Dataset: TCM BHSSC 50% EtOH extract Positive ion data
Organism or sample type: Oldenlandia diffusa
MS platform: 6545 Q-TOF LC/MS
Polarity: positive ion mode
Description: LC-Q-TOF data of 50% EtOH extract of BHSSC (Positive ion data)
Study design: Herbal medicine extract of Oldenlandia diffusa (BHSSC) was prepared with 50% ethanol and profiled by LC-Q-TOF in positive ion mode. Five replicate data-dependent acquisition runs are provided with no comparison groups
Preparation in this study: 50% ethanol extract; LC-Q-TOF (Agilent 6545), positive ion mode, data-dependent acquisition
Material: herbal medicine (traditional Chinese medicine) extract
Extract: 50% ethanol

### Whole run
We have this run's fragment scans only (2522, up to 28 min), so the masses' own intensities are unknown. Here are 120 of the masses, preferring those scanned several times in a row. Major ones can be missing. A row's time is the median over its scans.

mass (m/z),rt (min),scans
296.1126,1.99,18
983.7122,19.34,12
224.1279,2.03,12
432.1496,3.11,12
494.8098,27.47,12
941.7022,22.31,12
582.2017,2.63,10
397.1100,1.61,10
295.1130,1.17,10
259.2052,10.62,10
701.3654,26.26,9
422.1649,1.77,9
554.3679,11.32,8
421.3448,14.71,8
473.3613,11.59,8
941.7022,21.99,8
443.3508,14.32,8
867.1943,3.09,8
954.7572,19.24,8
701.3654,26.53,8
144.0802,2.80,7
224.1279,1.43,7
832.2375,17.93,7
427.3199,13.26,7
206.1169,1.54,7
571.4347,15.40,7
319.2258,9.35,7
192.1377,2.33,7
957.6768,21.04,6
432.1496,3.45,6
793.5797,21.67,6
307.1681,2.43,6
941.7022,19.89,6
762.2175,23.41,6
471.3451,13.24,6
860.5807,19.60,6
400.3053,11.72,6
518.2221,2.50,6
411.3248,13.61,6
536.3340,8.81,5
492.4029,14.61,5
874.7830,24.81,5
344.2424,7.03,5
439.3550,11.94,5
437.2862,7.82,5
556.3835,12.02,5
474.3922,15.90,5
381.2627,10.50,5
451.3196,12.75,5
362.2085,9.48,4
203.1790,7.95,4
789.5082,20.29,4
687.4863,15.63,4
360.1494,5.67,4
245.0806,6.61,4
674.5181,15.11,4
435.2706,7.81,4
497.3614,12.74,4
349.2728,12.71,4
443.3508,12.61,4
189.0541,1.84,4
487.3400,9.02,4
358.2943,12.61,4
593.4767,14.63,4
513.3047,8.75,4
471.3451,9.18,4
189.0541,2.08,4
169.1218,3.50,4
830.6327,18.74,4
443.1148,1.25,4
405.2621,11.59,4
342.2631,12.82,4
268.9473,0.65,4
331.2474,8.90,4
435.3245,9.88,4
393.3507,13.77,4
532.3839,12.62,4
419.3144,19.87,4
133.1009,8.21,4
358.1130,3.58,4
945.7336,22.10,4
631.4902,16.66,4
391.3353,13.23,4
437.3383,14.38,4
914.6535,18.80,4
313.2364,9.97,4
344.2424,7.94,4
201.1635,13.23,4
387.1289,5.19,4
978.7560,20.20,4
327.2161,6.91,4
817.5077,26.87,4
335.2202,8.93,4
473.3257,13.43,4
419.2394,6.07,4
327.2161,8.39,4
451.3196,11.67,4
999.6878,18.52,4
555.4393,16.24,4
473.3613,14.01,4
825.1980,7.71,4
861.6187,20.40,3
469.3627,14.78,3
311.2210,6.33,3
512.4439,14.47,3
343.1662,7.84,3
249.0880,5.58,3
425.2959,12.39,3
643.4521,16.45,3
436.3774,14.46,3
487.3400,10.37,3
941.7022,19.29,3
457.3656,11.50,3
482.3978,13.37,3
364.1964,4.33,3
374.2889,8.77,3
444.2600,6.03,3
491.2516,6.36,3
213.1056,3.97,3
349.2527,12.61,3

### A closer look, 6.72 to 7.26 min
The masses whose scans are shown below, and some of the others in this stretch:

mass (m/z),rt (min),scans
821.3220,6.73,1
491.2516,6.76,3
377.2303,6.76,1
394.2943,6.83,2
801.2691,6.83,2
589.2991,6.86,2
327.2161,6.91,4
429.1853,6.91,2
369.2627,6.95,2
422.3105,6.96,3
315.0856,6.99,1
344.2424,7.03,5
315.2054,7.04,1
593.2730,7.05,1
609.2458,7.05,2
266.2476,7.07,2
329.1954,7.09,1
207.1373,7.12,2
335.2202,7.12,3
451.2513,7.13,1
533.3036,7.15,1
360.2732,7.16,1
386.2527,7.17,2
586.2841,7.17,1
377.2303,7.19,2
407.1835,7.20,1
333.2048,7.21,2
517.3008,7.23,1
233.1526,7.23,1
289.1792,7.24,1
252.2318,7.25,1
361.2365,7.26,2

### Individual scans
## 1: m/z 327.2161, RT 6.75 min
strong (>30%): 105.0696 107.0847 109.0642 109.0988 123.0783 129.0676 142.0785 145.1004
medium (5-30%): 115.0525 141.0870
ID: Best ion formula, uncertain: C18H31O5+.
Assigned peaks:
105.0696 C8H9+
107.0847 C8H11+
109.0642 C7H9O+
115.0525 C9H7+
145.1004 C11H13+

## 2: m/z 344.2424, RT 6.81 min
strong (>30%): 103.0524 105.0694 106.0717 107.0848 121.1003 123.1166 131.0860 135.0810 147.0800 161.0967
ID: By mass alone: 135.0810 C9H11O+, 131.0860 C10H11+, 123.1166 C9H15+, 105.0694 C8H9+.

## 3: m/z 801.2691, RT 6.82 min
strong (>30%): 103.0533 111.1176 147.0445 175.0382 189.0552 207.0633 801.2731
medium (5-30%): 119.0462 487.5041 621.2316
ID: By mass alone: 111.1176 C8H15+.

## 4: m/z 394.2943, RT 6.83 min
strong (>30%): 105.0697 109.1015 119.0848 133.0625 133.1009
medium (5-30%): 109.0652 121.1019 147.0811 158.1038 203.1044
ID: Ion formula C23H40NO4+; adduct and structure open.
Assigned peaks:
105.0697 C8H9+
109.0652 C7H9O+
109.1015 C8H13+
119.0848 C9H11+
147.0811 C10H11O+
203.1044 C13H15O2+

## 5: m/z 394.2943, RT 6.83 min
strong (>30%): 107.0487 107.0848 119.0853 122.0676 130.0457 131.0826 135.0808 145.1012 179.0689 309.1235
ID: Best ion formula, uncertain: C23H40NO4+.
Assigned peaks:
107.0487 C7H7O+
107.0848 C8H11+
119.0853 C9H11+
135.0808 C9H11O+
145.1012 C11H13+
179.0689 C10H11O3+

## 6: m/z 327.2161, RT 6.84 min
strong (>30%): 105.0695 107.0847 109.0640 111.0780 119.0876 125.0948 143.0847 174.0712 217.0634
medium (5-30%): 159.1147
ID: Best ion formula, uncertain: C18H31O5+.

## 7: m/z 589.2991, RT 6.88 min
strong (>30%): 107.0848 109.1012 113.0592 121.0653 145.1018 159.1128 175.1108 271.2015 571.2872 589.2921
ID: Neutral losses: H2O to 571.2872. By mass alone: 145.1018 C11H13+, 121.0653 C8H9O+, 109.1012 C8H13+.

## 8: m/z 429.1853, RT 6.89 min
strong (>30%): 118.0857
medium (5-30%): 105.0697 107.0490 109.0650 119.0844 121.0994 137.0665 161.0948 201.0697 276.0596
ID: By mass alone: 118.0857 C5H12NO2+, 105.0697 C8H9+.

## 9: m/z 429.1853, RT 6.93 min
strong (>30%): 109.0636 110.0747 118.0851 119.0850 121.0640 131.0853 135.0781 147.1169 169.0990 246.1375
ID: By mass alone: 147.1169 C11H15+, 131.0853 C10H11+, 119.0850 C9H11+, 118.0851 C5H12NO2+.

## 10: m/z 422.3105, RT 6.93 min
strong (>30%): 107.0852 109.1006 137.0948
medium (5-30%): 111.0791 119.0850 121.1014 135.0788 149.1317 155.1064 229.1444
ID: Candidate ion formulas, none certain: C21H44NO7+, score 0.73. If right, neutral C21H40O7, [M+NH4]+. If C21H44NO7+: peaks explained: 229.1444 C12H21O4+, 155.1064 C9H15O2+, 149.1317 C11H17+, 137.0948 C9H13O+, 135.0788 C9H11O+, 119.0850 C9H11+, 111.0791 C7H11O+, 109.1006 C8H13+, 107.0852 C8H11+.

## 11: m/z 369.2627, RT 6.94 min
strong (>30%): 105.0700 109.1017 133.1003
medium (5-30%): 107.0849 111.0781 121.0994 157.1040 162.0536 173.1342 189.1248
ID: Best ion formula, uncertain: C21H37O5+.
Assigned peaks:
105.0700 C8H9+
107.0849 C8H11+
109.1017 C8H13+

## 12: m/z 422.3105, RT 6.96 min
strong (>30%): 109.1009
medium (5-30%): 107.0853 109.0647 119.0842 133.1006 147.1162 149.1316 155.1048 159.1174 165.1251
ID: Candidate ion formulas, none certain: C21H44NO7+, score 0.51. If right, neutral C21H40O7, [M+NH4]+. If C21H44NO7+: assigned ions: 159.1174 C12H15+, 155.1048 C9H15O2+, 149.1316 C11H17+, 147.1162 C11H15+, 119.0842 C9H11+, 109.1009 C8H13+, 109.0647 C7H9O+, 107.0853 C8H11+.

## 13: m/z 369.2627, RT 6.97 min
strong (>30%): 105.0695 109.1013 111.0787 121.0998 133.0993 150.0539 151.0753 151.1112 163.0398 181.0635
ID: Best ion formula, uncertain: C21H37O5+.
Assigned peaks:
105.0695 C8H9+
109.1013 C8H13+
111.0787 C7H11O+
151.0753 C9H11O2+
151.1112 C10H15O+
163.0398 C9H7O3+

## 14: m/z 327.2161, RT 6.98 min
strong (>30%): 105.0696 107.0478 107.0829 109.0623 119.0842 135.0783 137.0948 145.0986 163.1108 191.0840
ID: Best ion formula, uncertain: C18H31O5+.

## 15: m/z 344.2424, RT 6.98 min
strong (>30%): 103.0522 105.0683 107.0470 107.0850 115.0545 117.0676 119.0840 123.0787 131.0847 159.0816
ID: Best ion formula, uncertain: C18H34NO5+.

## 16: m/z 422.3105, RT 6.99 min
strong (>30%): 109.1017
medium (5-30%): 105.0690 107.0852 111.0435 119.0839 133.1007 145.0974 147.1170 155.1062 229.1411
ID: By mass alone: 147.1170 C11H15+, 109.1017 C8H13+, 107.0852 C8H11+.

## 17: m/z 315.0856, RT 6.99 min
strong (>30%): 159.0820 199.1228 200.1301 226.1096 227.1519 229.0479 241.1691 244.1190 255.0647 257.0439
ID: Ion C17H15O6+, likely [M+H]+ of C17H14O6; structure open. Much of the strong signal is not assigned to this ion.

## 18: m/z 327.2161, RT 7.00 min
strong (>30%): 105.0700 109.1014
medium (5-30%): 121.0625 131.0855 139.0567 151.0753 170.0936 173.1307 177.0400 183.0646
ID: Best ion formula, uncertain: C18H31O5+. The call may need more than this one scan.
Assigned peaks:
105.0700 C8H9+
109.1014 C8H13+
131.0855 C10H11+
151.0753 C9H11O2+
173.1307 C13H17+
183.0646 C9H11O4+

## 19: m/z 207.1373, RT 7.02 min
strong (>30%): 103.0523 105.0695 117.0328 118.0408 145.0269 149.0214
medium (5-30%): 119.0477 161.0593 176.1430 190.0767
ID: Ion formula C13H19O2+; adduct and structure open. Much of the strong signal is not assigned to this ion.

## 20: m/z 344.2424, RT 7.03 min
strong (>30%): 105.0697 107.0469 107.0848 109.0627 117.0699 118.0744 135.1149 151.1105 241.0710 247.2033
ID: Best ion formula, uncertain: C18H34NO5+.
Assigned peaks:
105.0697 C8H9+
107.0848 C8H11+
117.0699 C9H9+
135.1149 C10H15+
151.1105 C10H15O+
247.2033 C17H27O+

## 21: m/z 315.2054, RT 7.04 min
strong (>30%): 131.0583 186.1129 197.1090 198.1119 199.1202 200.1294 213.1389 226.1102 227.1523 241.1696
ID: Ion C19H27N2O2+, likely [M+H]+ of C19H26N2O2; structure open.
Assigned peaks:
213.1389 C14H17N2+
227.1523 C15H19N2+ (C4H8O2 lost)
241.1696 C16H21N2+ (C3H6O2 lost)

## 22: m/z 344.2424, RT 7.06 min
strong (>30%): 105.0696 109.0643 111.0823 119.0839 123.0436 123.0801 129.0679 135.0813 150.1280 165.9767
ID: Best ion formula, uncertain: C18H34NO5+.
Assigned peaks:
105.0696 C8H9+
109.0643 C7H9O+
119.0839 C9H11+
123.0436 C7H7O2+
123.0801 C8H11O+
135.0813 C9H11O+
150.1280 C10H16N+

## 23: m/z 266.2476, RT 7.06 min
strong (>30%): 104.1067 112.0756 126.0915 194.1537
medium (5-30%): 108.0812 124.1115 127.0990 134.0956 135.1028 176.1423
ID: The ion is best explained as C17H32NO+.
Assigned peaks:
104.1067 C5H14NO+
108.0812 C7H10N+
112.0756 C6H10NO+
124.1115 C8H14N+
126.0915 C7H12NO+
134.0956 C9H12N+
194.1537 C12H20NO+ (C5H12 lost)

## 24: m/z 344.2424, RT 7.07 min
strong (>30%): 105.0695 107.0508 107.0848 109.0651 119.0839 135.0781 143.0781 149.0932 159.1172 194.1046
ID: By mass alone: 159.1172 C12H15+, 105.0695 C8H9+.

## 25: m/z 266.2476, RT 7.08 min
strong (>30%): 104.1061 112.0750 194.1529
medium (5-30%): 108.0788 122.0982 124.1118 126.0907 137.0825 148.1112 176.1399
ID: Candidate ion formulas, none certain: C17H32NO+, score 0.64. If C17H32NO+: fragment formulas: 194.1529 C12H20NO+, 126.0907 C7H12NO+, 124.1118 C8H14N+, 112.0750 C6H10NO+, 104.1061 C5H14NO+.

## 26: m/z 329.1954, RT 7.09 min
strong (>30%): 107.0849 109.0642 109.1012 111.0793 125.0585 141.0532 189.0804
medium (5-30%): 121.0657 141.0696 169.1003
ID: Best ion formula, uncertain: C17H29O6+. The call may need more than this one scan.
Assigned peaks:
107.0849 C8H11+
109.0642 C7H9O+
109.1012 C8H13+
111.0793 C7H11O+
121.0657 C8H9O+
125.0585 C7H9O2+
141.0532 C7H9O3+
141.0696 C11H9+
169.1003 C13H13+
Structure candidates for C17H28O6 [M+H]+, most likely first:
0.09 2,3-bis(butoxycarbonyl)cyclohexane-1-carboxylic acid, CCCCOC(=O)C1CCCC(C(=O)O)C1C(=O)OCCCC
0.05 3,5-bis(butoxycarbonyl)cyclohexane-1-carboxylic acid, CCCCOC(=O)C1CC(C(=O)O)CC(C(=O)OCCCC)C1
0.04 3,4-bis(butoxycarbonyl)cyclohexane-1-carboxylic acid, CCCCOC(=O)C1CCC(C(=O)O)CC1C(=O)OCCCC
0.04 CC(C)COC(=O)C1CCCC(C(=O)O)C1C(=O)OCC(C)C
0.03 2,6-bis(butoxycarbonyl)cyclohexane-1-carboxylic acid, CCCCOC(=O)C1CCCC(C(=O)OCCCC)C1C(=O)O
0.75 none of these

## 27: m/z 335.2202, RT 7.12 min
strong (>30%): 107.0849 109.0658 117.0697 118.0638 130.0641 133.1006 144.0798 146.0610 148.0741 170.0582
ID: Best ion formula, uncertain: C20H31O4+.

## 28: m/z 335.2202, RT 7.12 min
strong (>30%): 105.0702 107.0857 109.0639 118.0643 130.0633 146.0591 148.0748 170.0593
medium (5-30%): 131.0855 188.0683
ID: Ion formula C20H31O4+; adduct and structure open. A better scan would help confirm this. Much of the strong signal is not assigned to this ion.

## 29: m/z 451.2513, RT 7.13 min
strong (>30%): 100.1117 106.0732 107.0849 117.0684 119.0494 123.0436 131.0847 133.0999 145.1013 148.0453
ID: By mass alone: 145.1013 C11H13+, 100.1117 C6H14N+.

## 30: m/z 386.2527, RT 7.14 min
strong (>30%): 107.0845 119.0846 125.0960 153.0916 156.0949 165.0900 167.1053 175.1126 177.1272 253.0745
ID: Best ion formula, uncertain: C20H36NO6+.
Assigned peaks:
107.0845 C8H11+
119.0846 C9H11+
125.0960 C8H13O+
153.0916 C9H13O2+
165.0900 C10H13O2+
167.1053 C10H15O2+
175.1126 C12H15O+
177.1272 C12H17O+

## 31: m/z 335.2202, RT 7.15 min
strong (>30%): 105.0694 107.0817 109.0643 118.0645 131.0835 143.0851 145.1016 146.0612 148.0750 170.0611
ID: Ion C20H31O4+, likely [M+H]+ of C20H30O4; structure open. Much of the strong signal is not assigned to this ion.

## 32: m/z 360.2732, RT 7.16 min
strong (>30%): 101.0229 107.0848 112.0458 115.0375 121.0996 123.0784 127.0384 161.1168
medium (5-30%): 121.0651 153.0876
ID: By mass alone: 101.0229 C4H5O3+.

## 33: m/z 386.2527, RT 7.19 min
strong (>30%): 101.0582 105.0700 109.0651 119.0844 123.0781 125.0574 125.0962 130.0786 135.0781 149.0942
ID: Best ion formula, uncertain: C20H36NO6+.
Assigned peaks:
101.0582 C5H9O2+
105.0700 C8H9+
109.0651 C7H9O+
119.0844 C9H11+
125.0962 C8H13O+
149.0942 C10H13O+

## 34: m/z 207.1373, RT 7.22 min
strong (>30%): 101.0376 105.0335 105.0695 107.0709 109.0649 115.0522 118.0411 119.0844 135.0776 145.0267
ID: Ion formula C13H19O2+; adduct and structure open.
Assigned peaks:
101.0376 C8H5+
105.0335 C7H5O+
105.0695 C8H9+
109.0649 C7H9O+ (C6H10O lost)
119.0844 C9H11+ (C4H8O2 lost)

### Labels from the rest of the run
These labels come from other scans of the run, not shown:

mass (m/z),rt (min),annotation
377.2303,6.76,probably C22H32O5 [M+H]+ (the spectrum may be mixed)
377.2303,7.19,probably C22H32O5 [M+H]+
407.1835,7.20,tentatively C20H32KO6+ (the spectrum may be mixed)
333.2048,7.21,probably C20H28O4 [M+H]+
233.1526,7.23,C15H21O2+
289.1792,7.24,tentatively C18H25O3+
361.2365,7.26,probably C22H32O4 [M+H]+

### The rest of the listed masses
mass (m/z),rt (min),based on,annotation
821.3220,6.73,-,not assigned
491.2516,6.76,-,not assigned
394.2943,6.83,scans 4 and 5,C23H40NO4+
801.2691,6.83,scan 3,not assigned
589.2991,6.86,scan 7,not assigned
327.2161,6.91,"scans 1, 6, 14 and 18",tentatively C18H31O5+
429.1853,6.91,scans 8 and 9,not assigned
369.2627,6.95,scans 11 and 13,tentatively C21H37O5+
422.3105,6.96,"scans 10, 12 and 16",not assigned
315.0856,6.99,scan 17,probably C17H14O6 [M+H]+ (the spectrum may be mixed)
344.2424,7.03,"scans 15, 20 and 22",tentatively C18H34NO5+
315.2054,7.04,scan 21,probably C19H26N2O2 [M+H]+
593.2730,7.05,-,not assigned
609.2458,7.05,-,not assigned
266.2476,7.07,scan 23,C17H32NO+
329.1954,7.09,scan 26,tentatively C17H29O6+
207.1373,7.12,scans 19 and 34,probably C13H19O2+ (the spectrum may be mixed)
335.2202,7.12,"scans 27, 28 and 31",probably C20H30O4 [M+H]+ (the spectrum may be mixed)
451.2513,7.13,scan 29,not assigned
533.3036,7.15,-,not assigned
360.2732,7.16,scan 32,not assigned
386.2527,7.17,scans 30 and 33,tentatively C20H36NO6+
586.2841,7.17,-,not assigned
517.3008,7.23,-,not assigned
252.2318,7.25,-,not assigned